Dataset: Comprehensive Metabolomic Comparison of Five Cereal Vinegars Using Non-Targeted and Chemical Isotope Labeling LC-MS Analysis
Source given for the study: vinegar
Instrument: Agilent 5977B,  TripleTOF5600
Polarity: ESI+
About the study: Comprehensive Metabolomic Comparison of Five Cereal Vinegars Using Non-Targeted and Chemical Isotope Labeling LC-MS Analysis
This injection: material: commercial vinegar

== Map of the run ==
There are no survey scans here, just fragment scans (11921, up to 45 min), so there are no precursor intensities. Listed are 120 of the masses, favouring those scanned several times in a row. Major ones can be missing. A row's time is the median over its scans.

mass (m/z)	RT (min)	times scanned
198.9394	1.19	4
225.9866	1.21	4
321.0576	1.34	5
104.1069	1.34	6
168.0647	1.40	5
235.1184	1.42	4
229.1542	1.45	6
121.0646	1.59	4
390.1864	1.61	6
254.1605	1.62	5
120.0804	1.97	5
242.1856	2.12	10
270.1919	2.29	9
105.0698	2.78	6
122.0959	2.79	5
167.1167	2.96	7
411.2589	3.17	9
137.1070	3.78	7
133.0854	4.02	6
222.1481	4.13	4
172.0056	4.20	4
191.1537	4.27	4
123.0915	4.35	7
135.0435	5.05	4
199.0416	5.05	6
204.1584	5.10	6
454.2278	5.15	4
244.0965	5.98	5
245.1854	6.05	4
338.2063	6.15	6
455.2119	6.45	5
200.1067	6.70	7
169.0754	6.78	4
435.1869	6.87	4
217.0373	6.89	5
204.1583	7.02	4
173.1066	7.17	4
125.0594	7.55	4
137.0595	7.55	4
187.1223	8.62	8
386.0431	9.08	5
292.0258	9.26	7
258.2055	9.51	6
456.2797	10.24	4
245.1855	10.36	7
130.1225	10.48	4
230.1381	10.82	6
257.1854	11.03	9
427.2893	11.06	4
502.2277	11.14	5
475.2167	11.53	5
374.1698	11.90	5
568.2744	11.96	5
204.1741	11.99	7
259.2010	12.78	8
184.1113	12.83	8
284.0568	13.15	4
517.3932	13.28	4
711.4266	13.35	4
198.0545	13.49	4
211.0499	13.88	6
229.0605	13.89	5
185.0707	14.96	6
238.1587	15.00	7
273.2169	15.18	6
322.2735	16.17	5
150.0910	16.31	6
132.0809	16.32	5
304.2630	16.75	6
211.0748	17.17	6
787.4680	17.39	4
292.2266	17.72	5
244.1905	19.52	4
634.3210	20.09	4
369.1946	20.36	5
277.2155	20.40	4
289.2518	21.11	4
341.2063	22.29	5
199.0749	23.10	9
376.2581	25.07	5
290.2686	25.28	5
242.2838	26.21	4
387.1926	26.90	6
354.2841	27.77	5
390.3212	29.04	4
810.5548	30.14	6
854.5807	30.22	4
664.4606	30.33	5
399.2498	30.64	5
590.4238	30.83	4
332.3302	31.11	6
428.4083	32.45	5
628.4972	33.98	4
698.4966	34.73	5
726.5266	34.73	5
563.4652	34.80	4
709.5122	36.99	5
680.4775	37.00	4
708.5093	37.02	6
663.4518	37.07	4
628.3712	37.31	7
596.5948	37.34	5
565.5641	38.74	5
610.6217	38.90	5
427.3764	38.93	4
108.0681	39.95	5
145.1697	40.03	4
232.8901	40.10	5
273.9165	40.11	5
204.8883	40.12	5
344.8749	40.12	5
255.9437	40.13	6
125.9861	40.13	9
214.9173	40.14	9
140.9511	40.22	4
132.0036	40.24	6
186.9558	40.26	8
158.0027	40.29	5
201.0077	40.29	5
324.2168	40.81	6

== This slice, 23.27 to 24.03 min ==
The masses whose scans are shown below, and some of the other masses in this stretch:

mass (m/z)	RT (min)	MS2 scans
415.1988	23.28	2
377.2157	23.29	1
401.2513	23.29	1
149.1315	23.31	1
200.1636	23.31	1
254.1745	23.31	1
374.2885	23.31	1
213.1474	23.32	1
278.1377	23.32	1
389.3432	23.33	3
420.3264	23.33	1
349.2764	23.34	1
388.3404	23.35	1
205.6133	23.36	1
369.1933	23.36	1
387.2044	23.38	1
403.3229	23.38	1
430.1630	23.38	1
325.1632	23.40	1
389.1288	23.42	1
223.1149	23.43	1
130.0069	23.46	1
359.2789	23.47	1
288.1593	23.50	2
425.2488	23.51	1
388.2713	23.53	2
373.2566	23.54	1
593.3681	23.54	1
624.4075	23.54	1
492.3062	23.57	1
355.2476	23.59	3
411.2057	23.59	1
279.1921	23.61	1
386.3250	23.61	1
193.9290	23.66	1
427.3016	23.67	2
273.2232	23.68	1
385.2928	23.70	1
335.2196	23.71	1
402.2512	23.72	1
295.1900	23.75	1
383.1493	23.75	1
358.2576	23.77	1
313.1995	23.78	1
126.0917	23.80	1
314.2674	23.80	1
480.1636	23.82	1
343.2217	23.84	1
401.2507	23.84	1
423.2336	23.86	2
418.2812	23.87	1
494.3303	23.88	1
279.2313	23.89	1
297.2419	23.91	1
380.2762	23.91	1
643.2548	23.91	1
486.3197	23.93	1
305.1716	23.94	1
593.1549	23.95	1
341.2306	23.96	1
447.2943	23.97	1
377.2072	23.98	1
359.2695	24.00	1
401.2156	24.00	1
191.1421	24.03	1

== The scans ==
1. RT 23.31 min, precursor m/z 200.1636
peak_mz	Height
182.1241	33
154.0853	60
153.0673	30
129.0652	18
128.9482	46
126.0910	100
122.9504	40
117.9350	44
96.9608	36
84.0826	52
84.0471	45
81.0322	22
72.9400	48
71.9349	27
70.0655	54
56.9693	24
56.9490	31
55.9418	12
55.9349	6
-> Ion formula probably C11H22NO2+. Some main peaks are unassigned, so the spectrum may be mixed.

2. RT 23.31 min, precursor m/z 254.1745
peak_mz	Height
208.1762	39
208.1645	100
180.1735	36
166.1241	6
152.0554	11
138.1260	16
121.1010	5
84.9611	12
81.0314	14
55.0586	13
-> Ion formula probably C14H24NO3+. Some main peaks are unassigned, so the spectrum may be mixed.

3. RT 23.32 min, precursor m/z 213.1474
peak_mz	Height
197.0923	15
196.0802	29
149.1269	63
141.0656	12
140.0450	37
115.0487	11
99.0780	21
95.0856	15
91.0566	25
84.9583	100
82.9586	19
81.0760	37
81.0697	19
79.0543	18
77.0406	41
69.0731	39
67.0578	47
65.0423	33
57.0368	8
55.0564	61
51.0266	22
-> Composition C12H21O3+; not identified further. Some main peaks are unassigned, so the spectrum may be mixed.

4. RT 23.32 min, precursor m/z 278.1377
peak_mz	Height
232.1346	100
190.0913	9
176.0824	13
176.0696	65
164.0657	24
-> Formula only (level 4): C15H19NO4, [M+H]+.
Peaks:
m/z 176.0696 C10H10NO2+
m/z 176.0824 C11H12O2+•
m/z 232.1346 C14H18NO2+ (loss of CH2O2)

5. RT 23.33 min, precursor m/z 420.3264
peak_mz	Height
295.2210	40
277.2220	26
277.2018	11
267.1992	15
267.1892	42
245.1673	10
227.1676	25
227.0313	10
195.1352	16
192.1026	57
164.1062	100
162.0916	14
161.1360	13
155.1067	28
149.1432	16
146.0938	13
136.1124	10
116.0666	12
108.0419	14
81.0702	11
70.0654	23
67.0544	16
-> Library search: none. No confident formula. Fragments with one fitting formula: 136.1124 C9H14N+, 81.0702 C6H9+, 70.0654 C4H8N+, 67.0544 C5H7+. Often a marker: 70.0654 (proline immonium); isomers are possible.

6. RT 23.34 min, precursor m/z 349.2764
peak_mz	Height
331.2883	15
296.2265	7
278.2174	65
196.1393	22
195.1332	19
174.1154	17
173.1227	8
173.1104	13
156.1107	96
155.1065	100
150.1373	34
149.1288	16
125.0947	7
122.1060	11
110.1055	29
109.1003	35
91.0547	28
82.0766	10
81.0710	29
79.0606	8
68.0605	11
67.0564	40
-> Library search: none. No confident formula. Fragments with one fitting formula: 91.0547 C7H7+, 81.0710 C6H9+. Often a marker: 91.0547 (benzyl or tropylium); isomers are possible.

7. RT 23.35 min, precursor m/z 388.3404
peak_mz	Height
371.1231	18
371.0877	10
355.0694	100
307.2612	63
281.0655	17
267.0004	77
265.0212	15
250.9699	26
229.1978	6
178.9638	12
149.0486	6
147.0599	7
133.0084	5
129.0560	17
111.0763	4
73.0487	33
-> Reads as siloxane background ion.

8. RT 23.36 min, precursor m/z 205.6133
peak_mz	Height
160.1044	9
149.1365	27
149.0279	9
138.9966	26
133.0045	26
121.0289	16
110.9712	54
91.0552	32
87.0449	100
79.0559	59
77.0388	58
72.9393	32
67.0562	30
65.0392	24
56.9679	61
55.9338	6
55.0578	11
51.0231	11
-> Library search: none. No confident formula.

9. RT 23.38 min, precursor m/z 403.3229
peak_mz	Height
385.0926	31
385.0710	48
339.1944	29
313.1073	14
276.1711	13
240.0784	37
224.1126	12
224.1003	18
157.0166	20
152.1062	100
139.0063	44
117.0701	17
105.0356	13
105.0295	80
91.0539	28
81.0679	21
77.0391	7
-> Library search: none. No confident formula. Fragments with one fitting formula: 117.0701 C9H9+, 91.0539 C7H7+, 77.0391 C6H5+. Often a marker: 91.0539 (benzyl or tropylium); isomers are possible.

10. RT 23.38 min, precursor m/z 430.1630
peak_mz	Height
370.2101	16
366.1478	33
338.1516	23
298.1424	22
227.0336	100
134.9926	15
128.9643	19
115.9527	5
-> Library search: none. Formula candidates: C18H28N3O7S+, score 0.11. Mass differences fit CH2O2 + H2O to 366.1478.

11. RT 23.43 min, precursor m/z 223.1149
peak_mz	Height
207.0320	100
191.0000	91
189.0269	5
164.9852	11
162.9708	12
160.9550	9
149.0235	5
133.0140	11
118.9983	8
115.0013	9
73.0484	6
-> Reads as siloxane background ion.

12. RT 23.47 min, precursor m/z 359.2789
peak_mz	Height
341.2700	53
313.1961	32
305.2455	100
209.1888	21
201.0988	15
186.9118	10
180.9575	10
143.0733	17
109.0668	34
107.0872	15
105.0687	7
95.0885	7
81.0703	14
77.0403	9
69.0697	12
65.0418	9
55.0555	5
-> Ion formula probably C20H39O5+. Another ion of the same compound would help confirm this.

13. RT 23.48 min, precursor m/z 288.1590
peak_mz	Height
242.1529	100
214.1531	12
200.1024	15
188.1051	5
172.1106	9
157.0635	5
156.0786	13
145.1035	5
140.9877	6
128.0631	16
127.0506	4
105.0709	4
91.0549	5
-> Likely formula C17H21NO3 ([M+H]+, ion C17H22NO3+). Likely class: Carboxylic acids and derivatives.
Peaks:
m/z 91.0549 C7H7+
m/z 105.0709 C8H9+
m/z 128.0631 C10H8+•
m/z 242.1529 C16H20NO+ (loss of CH2O2)

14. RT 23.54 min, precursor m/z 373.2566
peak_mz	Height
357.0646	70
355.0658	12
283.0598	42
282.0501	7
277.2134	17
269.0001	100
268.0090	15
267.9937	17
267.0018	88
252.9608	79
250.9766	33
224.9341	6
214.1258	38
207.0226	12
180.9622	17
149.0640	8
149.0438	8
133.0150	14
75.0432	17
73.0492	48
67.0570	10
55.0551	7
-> Ion formula probably C20H37O6+. Another ion of the same compound would help confirm this. Some main peaks are unassigned, so the spectrum may be mixed.

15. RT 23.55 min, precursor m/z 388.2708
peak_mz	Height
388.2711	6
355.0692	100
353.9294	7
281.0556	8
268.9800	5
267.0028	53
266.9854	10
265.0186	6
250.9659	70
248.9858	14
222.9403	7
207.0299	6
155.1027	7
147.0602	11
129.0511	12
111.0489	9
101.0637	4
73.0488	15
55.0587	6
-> Reads as siloxane background ion.

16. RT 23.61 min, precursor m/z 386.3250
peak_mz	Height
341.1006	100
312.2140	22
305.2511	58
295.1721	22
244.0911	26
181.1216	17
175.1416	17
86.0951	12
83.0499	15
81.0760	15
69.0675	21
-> Ion formula probably C22H44NO4+. Some main peaks are unassigned, so the spectrum may be mixed.

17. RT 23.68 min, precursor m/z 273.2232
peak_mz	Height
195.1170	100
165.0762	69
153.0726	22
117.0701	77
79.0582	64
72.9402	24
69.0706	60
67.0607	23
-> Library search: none. No confident formula. Fragments with one fitting formula: 117.0701 C9H9+, 69.0706 C5H9+.

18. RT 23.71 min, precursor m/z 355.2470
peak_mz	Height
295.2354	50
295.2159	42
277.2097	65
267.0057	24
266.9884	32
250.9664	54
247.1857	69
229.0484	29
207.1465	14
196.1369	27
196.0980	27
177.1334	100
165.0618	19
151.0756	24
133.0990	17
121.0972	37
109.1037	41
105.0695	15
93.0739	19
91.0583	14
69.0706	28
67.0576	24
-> Ion formula probably C20H35O5+. Some main peaks are unassigned, so the spectrum may be mixed.

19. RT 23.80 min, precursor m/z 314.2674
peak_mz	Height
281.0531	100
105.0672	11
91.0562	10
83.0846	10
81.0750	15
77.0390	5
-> Ion formula probably C18H36NO3+. Some main peaks are unassigned, so the spectrum may be mixed.

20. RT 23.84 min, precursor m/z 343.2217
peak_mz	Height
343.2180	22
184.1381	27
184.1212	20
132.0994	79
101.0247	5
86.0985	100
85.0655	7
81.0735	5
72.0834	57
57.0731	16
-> Ion formula probably C17H31N2O5+. A better scan would help confirm this. Some main peaks are unassigned, so the spectrum may be mixed.

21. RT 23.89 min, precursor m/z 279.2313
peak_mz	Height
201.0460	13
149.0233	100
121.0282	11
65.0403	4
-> Ion formula probably C18H31O2+. The call may need more than this one scan. Some main peaks are unassigned, so the spectrum may be mixed.

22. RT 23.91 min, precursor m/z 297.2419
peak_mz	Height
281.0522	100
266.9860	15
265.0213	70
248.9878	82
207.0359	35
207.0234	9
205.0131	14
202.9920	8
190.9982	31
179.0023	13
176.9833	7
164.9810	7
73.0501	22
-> Reads as siloxane background ion.

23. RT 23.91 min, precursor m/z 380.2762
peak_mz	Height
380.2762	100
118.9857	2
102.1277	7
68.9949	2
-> Ion formula probably C20H39NNaO4+. Another ion of the same compound would help confirm this.
Peaks:
m/z 68.9949 CH2NaO2+
m/z 102.1277 C6H16N+
m/z 380.2762 C20H39NNaO4+ (precursor)

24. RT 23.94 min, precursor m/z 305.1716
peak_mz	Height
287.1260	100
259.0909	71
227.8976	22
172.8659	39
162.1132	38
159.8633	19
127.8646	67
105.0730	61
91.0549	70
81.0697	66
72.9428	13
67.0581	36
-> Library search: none. No confident formula. Fragments with one fitting formula: 162.1132 C7H16NO3+, 91.0549 C7H7+, 81.0697 C6H9+. Often a marker: 91.0549 (benzyl or tropylium); isomers are possible.

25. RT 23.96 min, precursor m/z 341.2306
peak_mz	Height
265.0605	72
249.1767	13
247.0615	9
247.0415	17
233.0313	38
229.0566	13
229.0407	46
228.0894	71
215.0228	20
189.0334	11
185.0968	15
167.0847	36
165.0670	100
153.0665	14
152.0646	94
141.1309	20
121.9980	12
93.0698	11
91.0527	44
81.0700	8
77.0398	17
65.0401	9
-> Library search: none. No confident formula. Fragments with one fitting formula: 93.0698 C7H9+, 81.0700 C6H9+, 77.0398 C6H5+.

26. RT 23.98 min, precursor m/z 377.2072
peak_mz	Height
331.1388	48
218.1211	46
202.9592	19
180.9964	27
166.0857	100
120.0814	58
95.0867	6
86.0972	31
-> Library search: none. No confident formula. Fragments with one fitting formula: 120.0814 C8H10N+, 95.0867 C7H11+, 86.0972 C5H12N+. Often a marker: 120.0814 (phenylalanine immonium), 86.0972 (leucine or isoleucine immonium); isomers are possible.

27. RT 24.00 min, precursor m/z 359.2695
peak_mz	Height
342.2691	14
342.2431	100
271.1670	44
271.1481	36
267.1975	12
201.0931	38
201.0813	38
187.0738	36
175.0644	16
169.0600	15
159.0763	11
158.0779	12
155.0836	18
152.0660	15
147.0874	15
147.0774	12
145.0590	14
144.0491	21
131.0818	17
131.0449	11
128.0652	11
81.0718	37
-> Ion formula probably C22H35N2O2+.

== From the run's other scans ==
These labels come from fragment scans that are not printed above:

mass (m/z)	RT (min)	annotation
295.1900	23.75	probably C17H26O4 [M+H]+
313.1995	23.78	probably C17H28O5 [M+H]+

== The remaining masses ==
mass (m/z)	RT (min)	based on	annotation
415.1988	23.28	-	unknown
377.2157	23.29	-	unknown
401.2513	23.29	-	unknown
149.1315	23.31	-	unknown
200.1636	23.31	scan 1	tentatively C11H22NO2+ (the spectrum may be mixed)
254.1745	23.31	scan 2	tentatively C14H24NO3+ (the spectrum may be mixed)
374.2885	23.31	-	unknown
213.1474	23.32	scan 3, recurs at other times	probably C12H21O3+ (the spectrum may be mixed) (perhaps background, or a peak's tail)
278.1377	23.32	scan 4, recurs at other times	probably C15H19NO4 [M+H]+ (perhaps background, or a peak's tail)
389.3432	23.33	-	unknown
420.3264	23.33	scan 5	unknown
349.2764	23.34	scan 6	unknown
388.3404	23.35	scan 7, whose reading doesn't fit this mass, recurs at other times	unknown (perhaps background, or a peak's tail)
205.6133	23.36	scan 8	unknown
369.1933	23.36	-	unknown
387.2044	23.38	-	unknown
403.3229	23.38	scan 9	unknown
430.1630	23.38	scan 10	unknown
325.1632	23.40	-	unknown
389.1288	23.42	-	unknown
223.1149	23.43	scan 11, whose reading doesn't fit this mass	unknown
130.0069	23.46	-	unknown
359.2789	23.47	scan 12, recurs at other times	tentatively C20H39O5+ (perhaps background, or a peak's tail)
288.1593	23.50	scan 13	probably C17H21NO3 [M+H]+
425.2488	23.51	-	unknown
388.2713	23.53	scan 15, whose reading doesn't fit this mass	unknown
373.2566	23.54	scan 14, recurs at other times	tentatively C20H37O6+ (the spectrum may be mixed) (perhaps background, or a peak's tail)
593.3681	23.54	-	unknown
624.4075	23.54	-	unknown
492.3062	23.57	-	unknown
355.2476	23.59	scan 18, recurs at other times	tentatively C20H35O5+ (the spectrum may be mixed) (perhaps background, or a peak's tail)
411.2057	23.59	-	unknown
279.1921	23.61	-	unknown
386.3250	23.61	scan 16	tentatively C22H44NO4+ (the spectrum may be mixed)
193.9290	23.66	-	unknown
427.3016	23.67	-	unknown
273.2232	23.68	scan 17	unknown
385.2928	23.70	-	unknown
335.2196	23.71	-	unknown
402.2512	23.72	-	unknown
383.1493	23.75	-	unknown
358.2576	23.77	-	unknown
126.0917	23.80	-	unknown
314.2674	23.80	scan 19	tentatively C18H36NO3+ (the spectrum may be mixed)
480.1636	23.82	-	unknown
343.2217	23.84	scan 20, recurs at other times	tentatively C17H31N2O5+ (the spectrum may be mixed) (perhaps background, or a peak's tail)
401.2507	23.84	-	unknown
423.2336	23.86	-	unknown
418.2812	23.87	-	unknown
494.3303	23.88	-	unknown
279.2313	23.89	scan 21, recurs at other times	tentatively C18H31O2+ (the spectrum may be mixed) (perhaps background, or a peak's tail)
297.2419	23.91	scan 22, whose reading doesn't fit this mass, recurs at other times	unknown (perhaps background, or a peak's tail)
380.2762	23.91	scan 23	tentatively C20H39NNaO4+
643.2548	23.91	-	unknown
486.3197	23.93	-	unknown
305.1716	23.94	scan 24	unknown
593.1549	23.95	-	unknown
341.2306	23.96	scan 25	unknown
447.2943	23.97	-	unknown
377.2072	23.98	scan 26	unknown
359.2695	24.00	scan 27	tentatively C22H35N2O2+
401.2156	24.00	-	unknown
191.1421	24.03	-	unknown